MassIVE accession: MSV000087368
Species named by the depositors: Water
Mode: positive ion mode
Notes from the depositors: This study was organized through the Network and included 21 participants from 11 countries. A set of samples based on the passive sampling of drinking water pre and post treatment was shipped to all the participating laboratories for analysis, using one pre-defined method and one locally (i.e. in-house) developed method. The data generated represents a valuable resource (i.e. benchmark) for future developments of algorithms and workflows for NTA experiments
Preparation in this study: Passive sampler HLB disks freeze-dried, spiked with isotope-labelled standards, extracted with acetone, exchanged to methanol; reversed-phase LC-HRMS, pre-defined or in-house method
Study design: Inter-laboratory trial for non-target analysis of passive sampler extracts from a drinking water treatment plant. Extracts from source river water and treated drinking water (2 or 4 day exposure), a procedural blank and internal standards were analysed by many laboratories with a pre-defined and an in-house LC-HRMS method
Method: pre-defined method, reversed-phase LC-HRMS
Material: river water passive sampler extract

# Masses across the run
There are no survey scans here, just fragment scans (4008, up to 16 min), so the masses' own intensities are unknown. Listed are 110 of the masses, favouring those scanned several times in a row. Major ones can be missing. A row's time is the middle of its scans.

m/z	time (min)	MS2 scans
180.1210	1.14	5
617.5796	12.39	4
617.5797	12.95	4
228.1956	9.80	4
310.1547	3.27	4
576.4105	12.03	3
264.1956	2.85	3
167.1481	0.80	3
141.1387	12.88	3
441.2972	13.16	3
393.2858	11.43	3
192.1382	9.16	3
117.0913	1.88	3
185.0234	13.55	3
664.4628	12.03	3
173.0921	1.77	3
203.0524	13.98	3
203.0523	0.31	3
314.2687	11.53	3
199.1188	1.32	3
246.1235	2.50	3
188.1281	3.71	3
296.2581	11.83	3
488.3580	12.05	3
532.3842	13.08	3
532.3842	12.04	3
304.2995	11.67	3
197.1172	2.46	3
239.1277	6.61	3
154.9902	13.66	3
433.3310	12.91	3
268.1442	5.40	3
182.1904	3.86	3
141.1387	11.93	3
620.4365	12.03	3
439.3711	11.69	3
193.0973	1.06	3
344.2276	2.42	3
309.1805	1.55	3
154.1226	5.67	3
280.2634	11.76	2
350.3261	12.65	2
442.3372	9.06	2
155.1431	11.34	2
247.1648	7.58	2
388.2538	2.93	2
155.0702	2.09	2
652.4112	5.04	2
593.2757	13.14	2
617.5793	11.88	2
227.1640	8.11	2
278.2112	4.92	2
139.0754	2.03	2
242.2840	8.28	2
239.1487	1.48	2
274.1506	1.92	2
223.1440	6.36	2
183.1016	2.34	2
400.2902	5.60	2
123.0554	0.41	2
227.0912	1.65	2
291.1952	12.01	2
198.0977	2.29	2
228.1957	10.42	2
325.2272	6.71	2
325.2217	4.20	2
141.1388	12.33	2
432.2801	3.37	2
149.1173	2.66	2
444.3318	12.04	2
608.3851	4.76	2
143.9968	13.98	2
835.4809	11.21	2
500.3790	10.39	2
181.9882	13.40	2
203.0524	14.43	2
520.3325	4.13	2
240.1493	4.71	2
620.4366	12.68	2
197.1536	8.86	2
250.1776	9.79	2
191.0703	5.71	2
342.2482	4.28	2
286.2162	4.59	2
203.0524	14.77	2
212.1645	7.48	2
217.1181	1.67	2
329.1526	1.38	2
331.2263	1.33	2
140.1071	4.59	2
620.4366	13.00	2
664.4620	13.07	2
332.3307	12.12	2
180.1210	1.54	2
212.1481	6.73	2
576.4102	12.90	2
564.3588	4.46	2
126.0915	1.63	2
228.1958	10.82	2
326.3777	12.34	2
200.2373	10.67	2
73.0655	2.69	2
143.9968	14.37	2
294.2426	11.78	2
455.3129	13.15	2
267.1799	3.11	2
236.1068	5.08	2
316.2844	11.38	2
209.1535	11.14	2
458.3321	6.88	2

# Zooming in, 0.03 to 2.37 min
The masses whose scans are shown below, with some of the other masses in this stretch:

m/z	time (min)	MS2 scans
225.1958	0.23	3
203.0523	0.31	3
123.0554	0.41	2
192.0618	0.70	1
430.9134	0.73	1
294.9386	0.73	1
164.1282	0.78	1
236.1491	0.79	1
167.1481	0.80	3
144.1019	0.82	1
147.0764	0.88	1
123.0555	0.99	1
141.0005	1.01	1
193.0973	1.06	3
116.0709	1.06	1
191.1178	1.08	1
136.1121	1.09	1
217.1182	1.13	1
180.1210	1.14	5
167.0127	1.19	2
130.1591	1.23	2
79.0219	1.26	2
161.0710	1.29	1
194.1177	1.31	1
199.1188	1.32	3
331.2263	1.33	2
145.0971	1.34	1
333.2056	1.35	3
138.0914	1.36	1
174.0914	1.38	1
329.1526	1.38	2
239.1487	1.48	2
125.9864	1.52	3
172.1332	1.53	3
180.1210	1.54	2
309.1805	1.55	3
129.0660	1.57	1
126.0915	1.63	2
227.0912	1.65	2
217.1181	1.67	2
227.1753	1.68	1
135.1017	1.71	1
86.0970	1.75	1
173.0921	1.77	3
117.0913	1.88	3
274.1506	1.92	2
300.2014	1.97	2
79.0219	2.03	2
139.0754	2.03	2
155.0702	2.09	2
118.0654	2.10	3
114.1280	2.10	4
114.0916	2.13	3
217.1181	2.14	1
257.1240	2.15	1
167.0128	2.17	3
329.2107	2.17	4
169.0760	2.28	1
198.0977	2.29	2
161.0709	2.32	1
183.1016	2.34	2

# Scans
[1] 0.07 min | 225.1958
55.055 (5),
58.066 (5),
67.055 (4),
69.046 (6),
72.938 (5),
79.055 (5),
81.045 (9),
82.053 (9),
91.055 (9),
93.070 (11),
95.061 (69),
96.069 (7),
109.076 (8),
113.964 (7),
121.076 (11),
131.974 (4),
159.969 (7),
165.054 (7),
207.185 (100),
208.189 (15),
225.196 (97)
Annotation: C13H25N2O+; most likely C13H24N2O as [M+H]+. No structure assigned.
Candidates for C13H24N2O [M+H]+, with the chance of each:
- 1-(1H-imidazol-2-yl)decan-1-ol, CCCCCCCCCC(O)c1ncc[nH]1: 10%
- 1-(1H-imidazol-2-yl)decan-2-ol, CCCCCCCCC(O)Cc1ncc[nH]1: 5%
- not listed: 85%
Fragment ions:
- 55.055: C4H7+
- 58.066: C3H8N+
- 67.055: C5H7+
- 69.046: C3H5N2+
- 79.055: C6H7+
- 81.045: C4H5N2+
- 91.055: C7H7+
- 93.070: C7H9+
- 95.061: C5H7N2+
- 109.076: C6H9N2+
- 121.076: C7H9N2+
- 207.185: C13H23N2+ (loss of H2O)
- 225.196: precursor

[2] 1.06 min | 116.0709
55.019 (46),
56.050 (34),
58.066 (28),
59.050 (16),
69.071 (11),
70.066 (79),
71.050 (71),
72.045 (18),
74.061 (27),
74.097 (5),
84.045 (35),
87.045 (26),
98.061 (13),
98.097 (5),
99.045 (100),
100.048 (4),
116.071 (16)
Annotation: Ion formula probably C5H10NO2+.
Fragment ions:
- 55.019: C3H3O+ (loss of C2H7NO)
- 56.050: C3H6N+ (loss of C2H4O2)
- 58.066: C3H8N+ (loss of C2H2O2)
- 59.050: C3H7O+ (loss of C2H3NO)
- 70.066: C4H8N+ (loss of CH2O2)
- 71.050: C4H7O+ (loss of CH3NO)
- 72.045: C3H6NO+ (loss of C2H4O)
- 74.061: C3H8NO+ (loss of C2H2O)
- 84.045: C4H6NO+ (loss of CH4O)
- 87.045: C4H7O2+ (loss of CH3N)
- 98.061: C5H8NO+ (loss of H2O)
- 99.045: C5H7O2+ (loss of NH3)
- 116.071: precursor

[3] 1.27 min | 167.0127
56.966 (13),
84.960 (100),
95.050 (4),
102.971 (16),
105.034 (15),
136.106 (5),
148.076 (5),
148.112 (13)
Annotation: Reads as inorganic or metal-containing ion.

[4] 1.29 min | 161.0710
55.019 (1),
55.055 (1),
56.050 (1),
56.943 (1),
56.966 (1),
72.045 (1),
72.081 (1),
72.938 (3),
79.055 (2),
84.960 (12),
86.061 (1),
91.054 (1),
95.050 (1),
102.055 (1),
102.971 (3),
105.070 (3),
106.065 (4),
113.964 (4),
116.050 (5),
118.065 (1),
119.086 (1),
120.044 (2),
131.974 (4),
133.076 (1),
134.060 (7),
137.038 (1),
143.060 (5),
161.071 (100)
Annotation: C9H9N2O+; most likely C9H8N2O as [M+H]+. No structure assigned.
Candidates for C9H8N2O [M+H]+, with the chance of each:
- 5-amino-2H-isoquinolin-1-one, Nc1cccc2c(=O)[nH]ccc12: 15%
- 1-Methylquinazolin-4(1H)-one, Cn1cnc(=O)c2ccccc21: 8%
- not listed: 77%
Fragment ions:
- 55.019: C3H3O+
- 56.050: C3H6N+
- 72.045: C3H6NO+ (loss of C6H3N)
- 79.055: C6H7+ (loss of C3H2N2O)
- 91.054: C7H7+ (loss of C2H2N2O)
- 95.050: C6H7O+ (loss of C3H2N2)
- 105.070: C8H9+ (loss of CN2O)
- 106.065: C7H8N+ (loss of C2HNO)
- 116.050: C8H6N+ (loss of CH3NO)
- 118.065: C8H8N+ (loss of HNCO)
- 120.044: C7H6NO+ (loss of C2H3N)
- 133.076: C8H9N2+ (loss of CO)
- 134.060: C8H8NO+ (loss of HCN)
- 143.060: C9H7N2+ (loss of H2O)
- 161.071: precursor

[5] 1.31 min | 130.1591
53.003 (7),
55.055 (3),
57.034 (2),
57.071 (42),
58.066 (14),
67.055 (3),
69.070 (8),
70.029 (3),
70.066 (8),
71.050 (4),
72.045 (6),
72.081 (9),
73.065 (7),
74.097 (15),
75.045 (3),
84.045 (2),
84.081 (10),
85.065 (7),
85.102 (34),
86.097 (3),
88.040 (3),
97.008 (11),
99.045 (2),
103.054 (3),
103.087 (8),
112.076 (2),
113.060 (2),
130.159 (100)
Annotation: Ion formula probably C8H20N+.
Fragment ions:
- 55.055: C4H7+
- 57.071: C4H9+ (loss of C4H11N)
- 58.066: C3H8N+ (loss of C5H12)
- 69.070: C5H9+
- 72.081: C4H10N+ (loss of C4H10)
- 74.097: C4H12N+ (loss of C4H8)
- 85.102: C6H13+ (loss of C2H7N)
- 86.097: C5H12N+ (loss of C3H8)
- 130.159: precursor

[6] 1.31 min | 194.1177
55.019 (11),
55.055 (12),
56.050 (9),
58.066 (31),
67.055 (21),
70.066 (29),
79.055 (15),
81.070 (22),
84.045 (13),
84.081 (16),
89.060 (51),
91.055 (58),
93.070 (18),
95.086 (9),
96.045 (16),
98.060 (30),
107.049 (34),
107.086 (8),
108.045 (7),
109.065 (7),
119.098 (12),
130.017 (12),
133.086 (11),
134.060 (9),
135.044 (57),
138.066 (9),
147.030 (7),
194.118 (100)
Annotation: Ion formula probably C11H16NO2+.
Fragment ions:
- 55.019: C3H3O+
- 55.055: C4H7+
- 56.050: C3H6N+
- 58.066: C3H8N+
- 67.055: C5H7+
- 70.066: C4H8N+
- 79.055: C6H7+
- 81.070: C6H9+
- 84.045: C4H6NO+
- 84.081: C5H10N+
- 91.055: C7H7+
- 93.070: C7H9+
- 95.086: C7H11+ (loss of C4H5NO2)
- 96.045: C5H6NO+ (loss of C6H10O)
- 98.060: C5H8NO+ (loss of C6H8O)
- 107.049: C7H7O+ (loss of C4H9NO)
- 107.086: C8H11+ (loss of C3H5NO2)
- 108.045: C6H6NO+ (loss of C5H10O)
- 109.065: C7H9O+ (loss of C4H7NO)
- 134.060: C8H8NO+ (loss of C3H8O)
- 135.044: C8H7O2+ (loss of C3H9N)
- 194.118: precursor

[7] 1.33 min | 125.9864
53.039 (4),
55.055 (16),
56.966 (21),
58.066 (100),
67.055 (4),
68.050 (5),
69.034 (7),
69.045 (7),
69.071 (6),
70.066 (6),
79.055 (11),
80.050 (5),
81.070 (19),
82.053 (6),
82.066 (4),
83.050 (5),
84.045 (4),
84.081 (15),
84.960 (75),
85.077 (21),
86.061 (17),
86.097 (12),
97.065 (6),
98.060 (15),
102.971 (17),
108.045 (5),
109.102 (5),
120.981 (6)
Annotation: No confident formula. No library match.

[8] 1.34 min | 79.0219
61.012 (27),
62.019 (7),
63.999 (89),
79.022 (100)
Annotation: Ion formula probably C2H7OS+.
Candidates for C2H6OS [M+H]+, with the chance of each:
- Dimethyl sulfoxide, C[S+](C)[O-]: 31%
- 2-Mercaptoethanol, OCCS: 4%
- not listed: 65%
Fragment ions:
- 61.012: C2H5S+ (loss of H2O)
- 79.022: precursor

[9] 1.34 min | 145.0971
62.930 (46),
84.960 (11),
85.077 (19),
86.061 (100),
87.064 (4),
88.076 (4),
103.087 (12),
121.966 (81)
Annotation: Composition C6H13N2O2+; not identified further. Possibly formed in the source.

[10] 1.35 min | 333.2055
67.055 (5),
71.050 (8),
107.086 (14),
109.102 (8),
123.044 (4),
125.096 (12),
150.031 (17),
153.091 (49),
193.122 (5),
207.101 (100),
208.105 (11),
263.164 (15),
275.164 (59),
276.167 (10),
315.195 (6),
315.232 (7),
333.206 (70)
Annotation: C20H29O4+; most likely C20H28O4 as [M+H]+. No structure assigned.
Candidates for C20H28O4 [M+H]+, with the chance of each:
- Cannabichromanon, CCCCCc1cc(O)c2c(c1)OC(C)(C)C(CCC(C)=O)C2=O: 53%
- not listed: 47%
Fragment ions:
- 67.055: C5H7+
- 71.050: C4H7O+
- 107.086: C8H11+
- 109.102: C8H13+
- 123.044: C7H7O2+
- 125.096: C8H13O+
- 150.031: C8H6O3+•
- 153.091: C9H13O2+
- 193.122: C12H17O2+
- 207.101: C12H15O3+
- 263.164: C16H23O3+ (loss of C4H6O)
- 275.164: C17H23O3+ (loss of C3H6O)
- 333.206: precursor

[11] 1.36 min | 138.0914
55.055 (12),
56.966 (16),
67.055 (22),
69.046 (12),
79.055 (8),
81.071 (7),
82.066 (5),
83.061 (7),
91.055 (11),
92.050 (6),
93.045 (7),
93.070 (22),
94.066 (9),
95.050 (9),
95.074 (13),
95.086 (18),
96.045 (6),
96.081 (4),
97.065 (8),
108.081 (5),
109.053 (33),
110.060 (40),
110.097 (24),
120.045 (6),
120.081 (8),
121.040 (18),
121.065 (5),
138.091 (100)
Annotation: C8H12NO+; most likely C8H11NO as [M+H]+. No structure assigned.
Fragment ions:
- 55.055: C4H7+ (loss of C4H5NO)
- 67.055: C5H7+ (loss of C3H5NO)
- 79.055: C6H7+ (loss of C2H5NO)
- 81.071: C6H9+ (loss of C2H3NO)
- 82.066: C5H8N+ (loss of C3H4O)
- 91.055: C7H7+ (loss of CH5NO)
- 92.050: C6H6N+ (loss of C2H6O)
- 93.070: C7H9+ (loss of CH3NO)
- 94.066: C6H8N+ (loss of C2H4O)
- 95.050: C6H7O+ (loss of C2H5N)
- 95.086: C7H11+ (loss of HNCO)
- 96.045: C5H6NO+ (loss of C3H6)
- 96.081: C6H10N+ (loss of C2H2O)
- 97.065: C6H9O+ (loss of C2H3N)
- 108.081: C7H10N+ (loss of CH2O)
- 109.053: C6H7NO+•
- 110.060: C6H8NO+ (loss of C2H4)
- 110.097: C7H12N+ (loss of CO)
- 120.081: C8H10N+ (loss of H2O)
- 121.065: C8H9O+ (loss of NH3)
- 138.091: precursor

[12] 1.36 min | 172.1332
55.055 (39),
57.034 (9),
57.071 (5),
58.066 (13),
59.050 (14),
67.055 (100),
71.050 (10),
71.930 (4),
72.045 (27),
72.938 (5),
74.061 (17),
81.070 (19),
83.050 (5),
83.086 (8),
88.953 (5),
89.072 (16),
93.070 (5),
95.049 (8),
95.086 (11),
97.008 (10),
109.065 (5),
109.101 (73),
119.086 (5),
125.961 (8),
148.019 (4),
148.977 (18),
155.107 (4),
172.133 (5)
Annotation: Composition C9H18NO2+; not identified further.
Fragment ions:
- 55.055: C4H7+
- 57.034: C3H5O+
- 57.071: C4H9+
- 59.050: C3H7O+
- 67.055: C5H7+
- 71.050: C4H7O+
- 81.070: C6H9+ (loss of C3H9NO2)
- 83.050: C5H7O+ (loss of C4H11NO)
- 83.086: C6H11+ (loss of C3H7NO2)
- 93.070: C7H9+
- 95.049: C6H7O+
- 95.086: C7H11+ (loss of C2H7NO2)
- 109.065: C7H9O+
- 109.101: C8H13+ (loss of CH5NO2)
- 119.086: C9H11+ (loss of 2 H2O + NH3)
- 155.107: C9H15O2+ (loss of NH3)
- 172.133: precursor

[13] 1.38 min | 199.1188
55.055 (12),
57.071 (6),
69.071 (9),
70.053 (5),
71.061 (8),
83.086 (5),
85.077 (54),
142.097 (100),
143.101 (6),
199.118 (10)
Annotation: Neutral formula C8H14N4O2 ([M+H]+); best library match Mebicar, SMILES CN1C(=O)N(C)C2C1N(C)C(=O)N2C. Isomers are not excluded.
Fragment ions:
- 71.061: C3H7N2+
- 85.077: C4H9N2+
- 142.097: C6H12N3O+ (loss of C2H3NO)
- 199.118: precursor

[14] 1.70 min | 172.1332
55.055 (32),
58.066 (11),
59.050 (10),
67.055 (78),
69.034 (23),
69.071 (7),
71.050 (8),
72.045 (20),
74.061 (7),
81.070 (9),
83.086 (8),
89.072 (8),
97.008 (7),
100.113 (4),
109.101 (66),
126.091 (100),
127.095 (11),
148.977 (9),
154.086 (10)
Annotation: Composition C9H18NO2+; not identified further. This scan alone may not settle the call.
Fragment ions:
- 55.055: C4H7+
- 59.050: C3H7O+
- 67.055: C5H7+
- 69.034: C4H5O+
- 69.071: C5H9+
- 71.050: C4H7O+
- 81.070: C6H9+ (loss of C3H9NO2)
- 83.086: C6H11+ (loss of C3H7NO2)
- 109.101: C8H13+ (loss of CH5NO2)

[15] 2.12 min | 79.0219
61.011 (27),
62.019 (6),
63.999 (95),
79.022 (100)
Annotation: Ion formula probably C2H7OS+.
Candidates for C2H6OS [M+H]+, with the chance of each:
- Dimethyl sulfoxide, C[S+](C)[O-]: 31%
- 2-Mercaptoethanol, OCCS: 4%
- not listed: 65%
Fragment ions:
- 61.011: C2H5S+ (loss of H2O)
- 79.022: precursor

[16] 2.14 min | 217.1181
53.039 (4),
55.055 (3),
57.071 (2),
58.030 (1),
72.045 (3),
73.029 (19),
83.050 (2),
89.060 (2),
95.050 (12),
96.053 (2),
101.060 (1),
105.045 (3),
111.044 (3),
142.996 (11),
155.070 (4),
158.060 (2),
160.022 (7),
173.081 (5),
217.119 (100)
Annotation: Ion formula probably C9H17N2O4+. This spectrum alone may not be enough to confirm it.
Candidates for C9H16N2O4 [M+H]+, with the chance of each:
- prolylthreonine, CC(O)C(NC(=O)C1CCCN1)C(=O)O: 45%
- not listed: 55%
Fragment ions:
- 53.039: C4H5+
- 55.055: C4H7+
- 57.071: C4H9+
- 58.030: C2H4NO+
- 72.045: C3H6NO+
- 73.029: C3H5O2+
- 83.050: C5H7O+
- 89.060: C4H9O2+
- 95.050: C6H7O+
- 101.060: C5H9O2+
- 105.045: C6H5N2+
- 111.044: C6H7O2+
- 155.070: C8H11O3+ (loss of CH6N2O)
- 173.081: C8H13O4+ (loss of CH4N2)
- 217.119: precursor

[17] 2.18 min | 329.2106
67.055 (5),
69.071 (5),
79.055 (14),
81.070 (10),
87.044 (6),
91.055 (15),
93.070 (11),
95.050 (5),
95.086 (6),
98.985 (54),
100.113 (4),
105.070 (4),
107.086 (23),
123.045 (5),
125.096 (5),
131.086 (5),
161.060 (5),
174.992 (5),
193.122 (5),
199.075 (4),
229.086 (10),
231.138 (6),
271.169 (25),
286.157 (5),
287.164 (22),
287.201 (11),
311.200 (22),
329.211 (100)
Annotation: C21H29O3+; most likely C21H28O3 as [M+H]+. No structure assigned.
Candidates for C21H28O3 [M+H]+, with the chance of each:
- CCCCCc1cc(O)c2c(c1)OC(C)(C)C1=C2CC(C)CC1=O: 11%
- CCCCCc1cc(O)c2c(c1)OC(C)(C)C1=C2C(=O)C(C)CC1: 5%
- not listed: 84%
Fragment ions:
- 67.055: C5H7+
- 69.071: C5H9+
- 79.055: C6H7+
- 81.070: C6H9+
- 87.044: C4H7O2+
- 91.055: C7H7+
- 93.070: C7H9+
- 95.050: C6H7O+
- 95.086: C7H11+
- 105.070: C8H9+
- 107.086: C8H11+
- 123.045: C7H7O2+
- 125.096: C8H13O+
- 131.086: C10H11+
- 161.060: C10H9O2+
- 193.122: C12H17O2+
- 199.075: C13H11O2+
- 229.086: C14H13O3+
- 231.138: C15H19O2+ (loss of C6H10O)
- 271.169: C18H23O2+ (loss of C3H6O)
- 287.164: C18H23O3+ (loss of C3H6)
- 287.201: C19H27O2+ (loss of C2H2O)
- 311.200: C21H27O2+ (loss of H2O)
- 329.211: precursor

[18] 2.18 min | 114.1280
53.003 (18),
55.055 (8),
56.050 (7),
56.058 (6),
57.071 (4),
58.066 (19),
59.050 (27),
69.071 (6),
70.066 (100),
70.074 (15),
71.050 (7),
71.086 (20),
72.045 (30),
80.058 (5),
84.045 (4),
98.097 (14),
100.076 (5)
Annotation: C7H16N+; most likely C7H15N as [M+H]+. No structure assigned. This scan alone may not settle the call.
Candidates for C7H15N [M+H]+, with the chance of each:
- Azocane, C1CCCNCCC1: 11%
- 2,6-Dimethylpiperidine, CC1CCCC(C)N1: 5%
- 2-ethylpiperidine, CCC1CCCCN1: 4%
- 2,4-dimethylpiperidine, CC1CCNC(C)C1: 4%
- not listed: 76%
Fragment ions:
- 55.055: C4H7+ (loss of C3H9N)
- 56.050: C3H6N+ (loss of C4H10)
- 57.071: C4H9+ (loss of C3H7N)
- 58.066: C3H8N+ (loss of C4H8)
- 69.071: C5H9+ (loss of C2H7N)
- 70.066: C4H8N+ (loss of C3H8)
- 71.086: C5H11+ (loss of C2H5N)
- 98.097: C6H12N+ (loss of CH4)

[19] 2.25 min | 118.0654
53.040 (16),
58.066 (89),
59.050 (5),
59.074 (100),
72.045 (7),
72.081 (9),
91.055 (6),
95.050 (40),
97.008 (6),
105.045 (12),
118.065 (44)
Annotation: Composition C8H8N+; not identified further.

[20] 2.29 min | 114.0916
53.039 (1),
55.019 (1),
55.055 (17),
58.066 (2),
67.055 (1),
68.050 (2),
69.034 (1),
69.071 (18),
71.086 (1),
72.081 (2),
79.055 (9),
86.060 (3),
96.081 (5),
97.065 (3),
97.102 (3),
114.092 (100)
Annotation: [M+H]+ of C6H11NO; best candidate, uncertain: Caprolactam, OC1=NCCCCC1.
Candidates for C6H11NO [M+H]+, with the chance of each:
- Caprolactam, OC1=NCCCCC1: 54%
- Cyclohexanone oxime, ON=C1CCCCC1: 7%
- not listed: 39%
Fragment ions:
- 53.039: C4H5+ (loss of C2H7NO)
- 55.019: C3H3O+ (loss of C3H9N)
- 55.055: C4H7+ (loss of C2H5NO)
- 58.066: C3H8N+ (loss of C3H4O)
- 67.055: C5H7+ (loss of CH5NO)
- 68.050: C4H6N+ (loss of C2H6O)
- 69.034: C4H5O+ (loss of C2H7N)
- 69.071: C5H9+ (loss of CH3NO)
- 71.086: C5H11+ (loss of HNCO)
- 72.081: C4H10N+ (loss of C2H2O)
- 79.055: C6H7+ (loss of H2O + NH3)
- 86.060: C4H8NO+ (loss of C2H4)
- 96.081: C6H10N+ (loss of H2O)
- 97.065: C6H9O+ (loss of NH3)
- 114.092: precursor

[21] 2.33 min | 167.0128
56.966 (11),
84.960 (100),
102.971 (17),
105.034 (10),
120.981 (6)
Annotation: Reads as inorganic or metal-containing ion.

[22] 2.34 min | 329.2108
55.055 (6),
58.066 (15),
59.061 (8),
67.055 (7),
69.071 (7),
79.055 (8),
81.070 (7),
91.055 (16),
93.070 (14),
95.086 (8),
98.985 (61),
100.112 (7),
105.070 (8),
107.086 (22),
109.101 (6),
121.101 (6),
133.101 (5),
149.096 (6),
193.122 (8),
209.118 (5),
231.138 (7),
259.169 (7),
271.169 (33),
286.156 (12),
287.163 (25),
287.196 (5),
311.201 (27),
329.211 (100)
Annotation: C21H29O3+; most likely C21H28O3 as [M+H]+. No structure assigned.
Candidates for C21H28O3 [M+H]+, with the chance of each:
- CCCCCc1cc(O)c2c(c1)OC(C)(C)C1=C2CC(C)CC1=O: 11%
- CCCCCc1cc(O)c2c(c1)OC(C)(C)C1=C2C(=O)C(C)CC1: 5%
- not listed: 84%
Fragment ions:
- 55.055: C4H7+
- 67.055: C5H7+
- 69.071: C5H9+
- 79.055: C6H7+
- 81.070: C6H9+
- 91.055: C7H7+
- 93.070: C7H9+
- 95.086: C7H11+
- 105.070: C8H9+
- 107.086: C8H11+
- 109.101: C8H13+
- 121.101: C9H13+
- 133.101: C10H13+
- 149.096: C10H13O+
- 193.122: C12H17O2+
- 209.118: C12H17O3+
- 231.138: C15H19O2+ (loss of C6H10O)
- 259.169: C17H23O2+ (loss of C4H6O)
- 271.169: C18H23O2+ (loss of C3H6O)
- 286.156: C18H22O3+•
- 311.201: C21H27O2+ (loss of H2O)
- 329.211: precursor

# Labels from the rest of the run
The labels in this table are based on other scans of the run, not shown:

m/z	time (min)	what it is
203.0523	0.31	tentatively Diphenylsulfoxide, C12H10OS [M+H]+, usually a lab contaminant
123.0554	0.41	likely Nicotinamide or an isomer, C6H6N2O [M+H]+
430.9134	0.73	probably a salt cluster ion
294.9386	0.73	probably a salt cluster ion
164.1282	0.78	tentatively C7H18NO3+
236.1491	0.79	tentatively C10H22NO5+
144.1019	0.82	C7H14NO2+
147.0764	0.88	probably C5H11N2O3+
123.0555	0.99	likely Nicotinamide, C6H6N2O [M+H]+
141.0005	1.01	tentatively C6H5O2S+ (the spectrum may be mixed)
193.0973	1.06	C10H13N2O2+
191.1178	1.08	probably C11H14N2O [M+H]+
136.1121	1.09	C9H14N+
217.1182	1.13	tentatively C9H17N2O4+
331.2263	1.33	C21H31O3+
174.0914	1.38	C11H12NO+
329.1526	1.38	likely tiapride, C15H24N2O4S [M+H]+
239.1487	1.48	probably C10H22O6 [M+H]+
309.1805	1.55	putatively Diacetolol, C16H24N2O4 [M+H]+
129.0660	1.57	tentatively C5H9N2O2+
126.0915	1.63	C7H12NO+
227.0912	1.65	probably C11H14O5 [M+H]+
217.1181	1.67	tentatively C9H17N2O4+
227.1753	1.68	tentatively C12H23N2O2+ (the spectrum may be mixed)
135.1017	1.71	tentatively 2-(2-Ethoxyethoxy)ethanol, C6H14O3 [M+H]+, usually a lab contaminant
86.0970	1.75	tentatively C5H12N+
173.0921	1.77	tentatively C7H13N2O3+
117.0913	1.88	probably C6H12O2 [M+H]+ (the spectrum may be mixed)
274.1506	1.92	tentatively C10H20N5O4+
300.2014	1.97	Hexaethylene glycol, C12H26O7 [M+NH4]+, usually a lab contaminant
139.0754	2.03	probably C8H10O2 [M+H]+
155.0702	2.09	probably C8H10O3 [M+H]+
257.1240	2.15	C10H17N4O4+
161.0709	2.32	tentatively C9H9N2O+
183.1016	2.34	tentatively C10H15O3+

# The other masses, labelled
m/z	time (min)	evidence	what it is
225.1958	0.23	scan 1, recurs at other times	probably C13H24N2O [M+H]+ (perhaps background, or a peak's tail)
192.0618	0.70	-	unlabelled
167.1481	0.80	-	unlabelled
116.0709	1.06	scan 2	tentatively C5H10NO2+
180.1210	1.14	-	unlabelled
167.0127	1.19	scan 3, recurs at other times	probably an inorganic or metal-containing ion (perhaps background, or a peak's tail)
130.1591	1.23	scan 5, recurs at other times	tentatively C8H20N+ (perhaps background, or a peak's tail)
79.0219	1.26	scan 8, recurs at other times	tentatively C2H7OS+ (perhaps background, or a peak's tail)
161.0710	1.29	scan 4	probably C9H8N2O [M+H]+
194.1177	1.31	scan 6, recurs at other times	tentatively C11H16NO2+ (perhaps background, or a peak's tail)
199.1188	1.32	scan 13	putatively Mebicar, C8H14N4O2 [M+H]+
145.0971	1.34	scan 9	probably C6H13N2O2+
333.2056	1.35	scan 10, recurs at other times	probably C20H28O4 [M+H]+ (perhaps background, or a peak's tail)
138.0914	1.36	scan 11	probably C8H11NO [M+H]+
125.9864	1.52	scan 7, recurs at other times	unlabelled (perhaps background, or a peak's tail)
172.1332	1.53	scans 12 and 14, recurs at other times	C9H18NO2+ (perhaps background, or a peak's tail)
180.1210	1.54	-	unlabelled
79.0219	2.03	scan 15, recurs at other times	tentatively C2H7OS+ (perhaps background, or a peak's tail)
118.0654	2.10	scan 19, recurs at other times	probably C8H8N+ (perhaps background, or a peak's tail)
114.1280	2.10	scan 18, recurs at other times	probably C7H15N [M+H]+ (perhaps background, or a peak's tail)
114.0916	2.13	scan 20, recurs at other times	tentatively Caprolactam, C6H11NO [M+H]+, usually a lab contaminant (perhaps background, or a peak's tail)
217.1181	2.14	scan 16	tentatively C9H17N2O4+
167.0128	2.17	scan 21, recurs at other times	probably an inorganic or metal-containing ion (perhaps background, or a peak's tail)
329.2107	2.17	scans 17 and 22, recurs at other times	probably C21H28O3 [M+H]+ (perhaps background, or a peak's tail)
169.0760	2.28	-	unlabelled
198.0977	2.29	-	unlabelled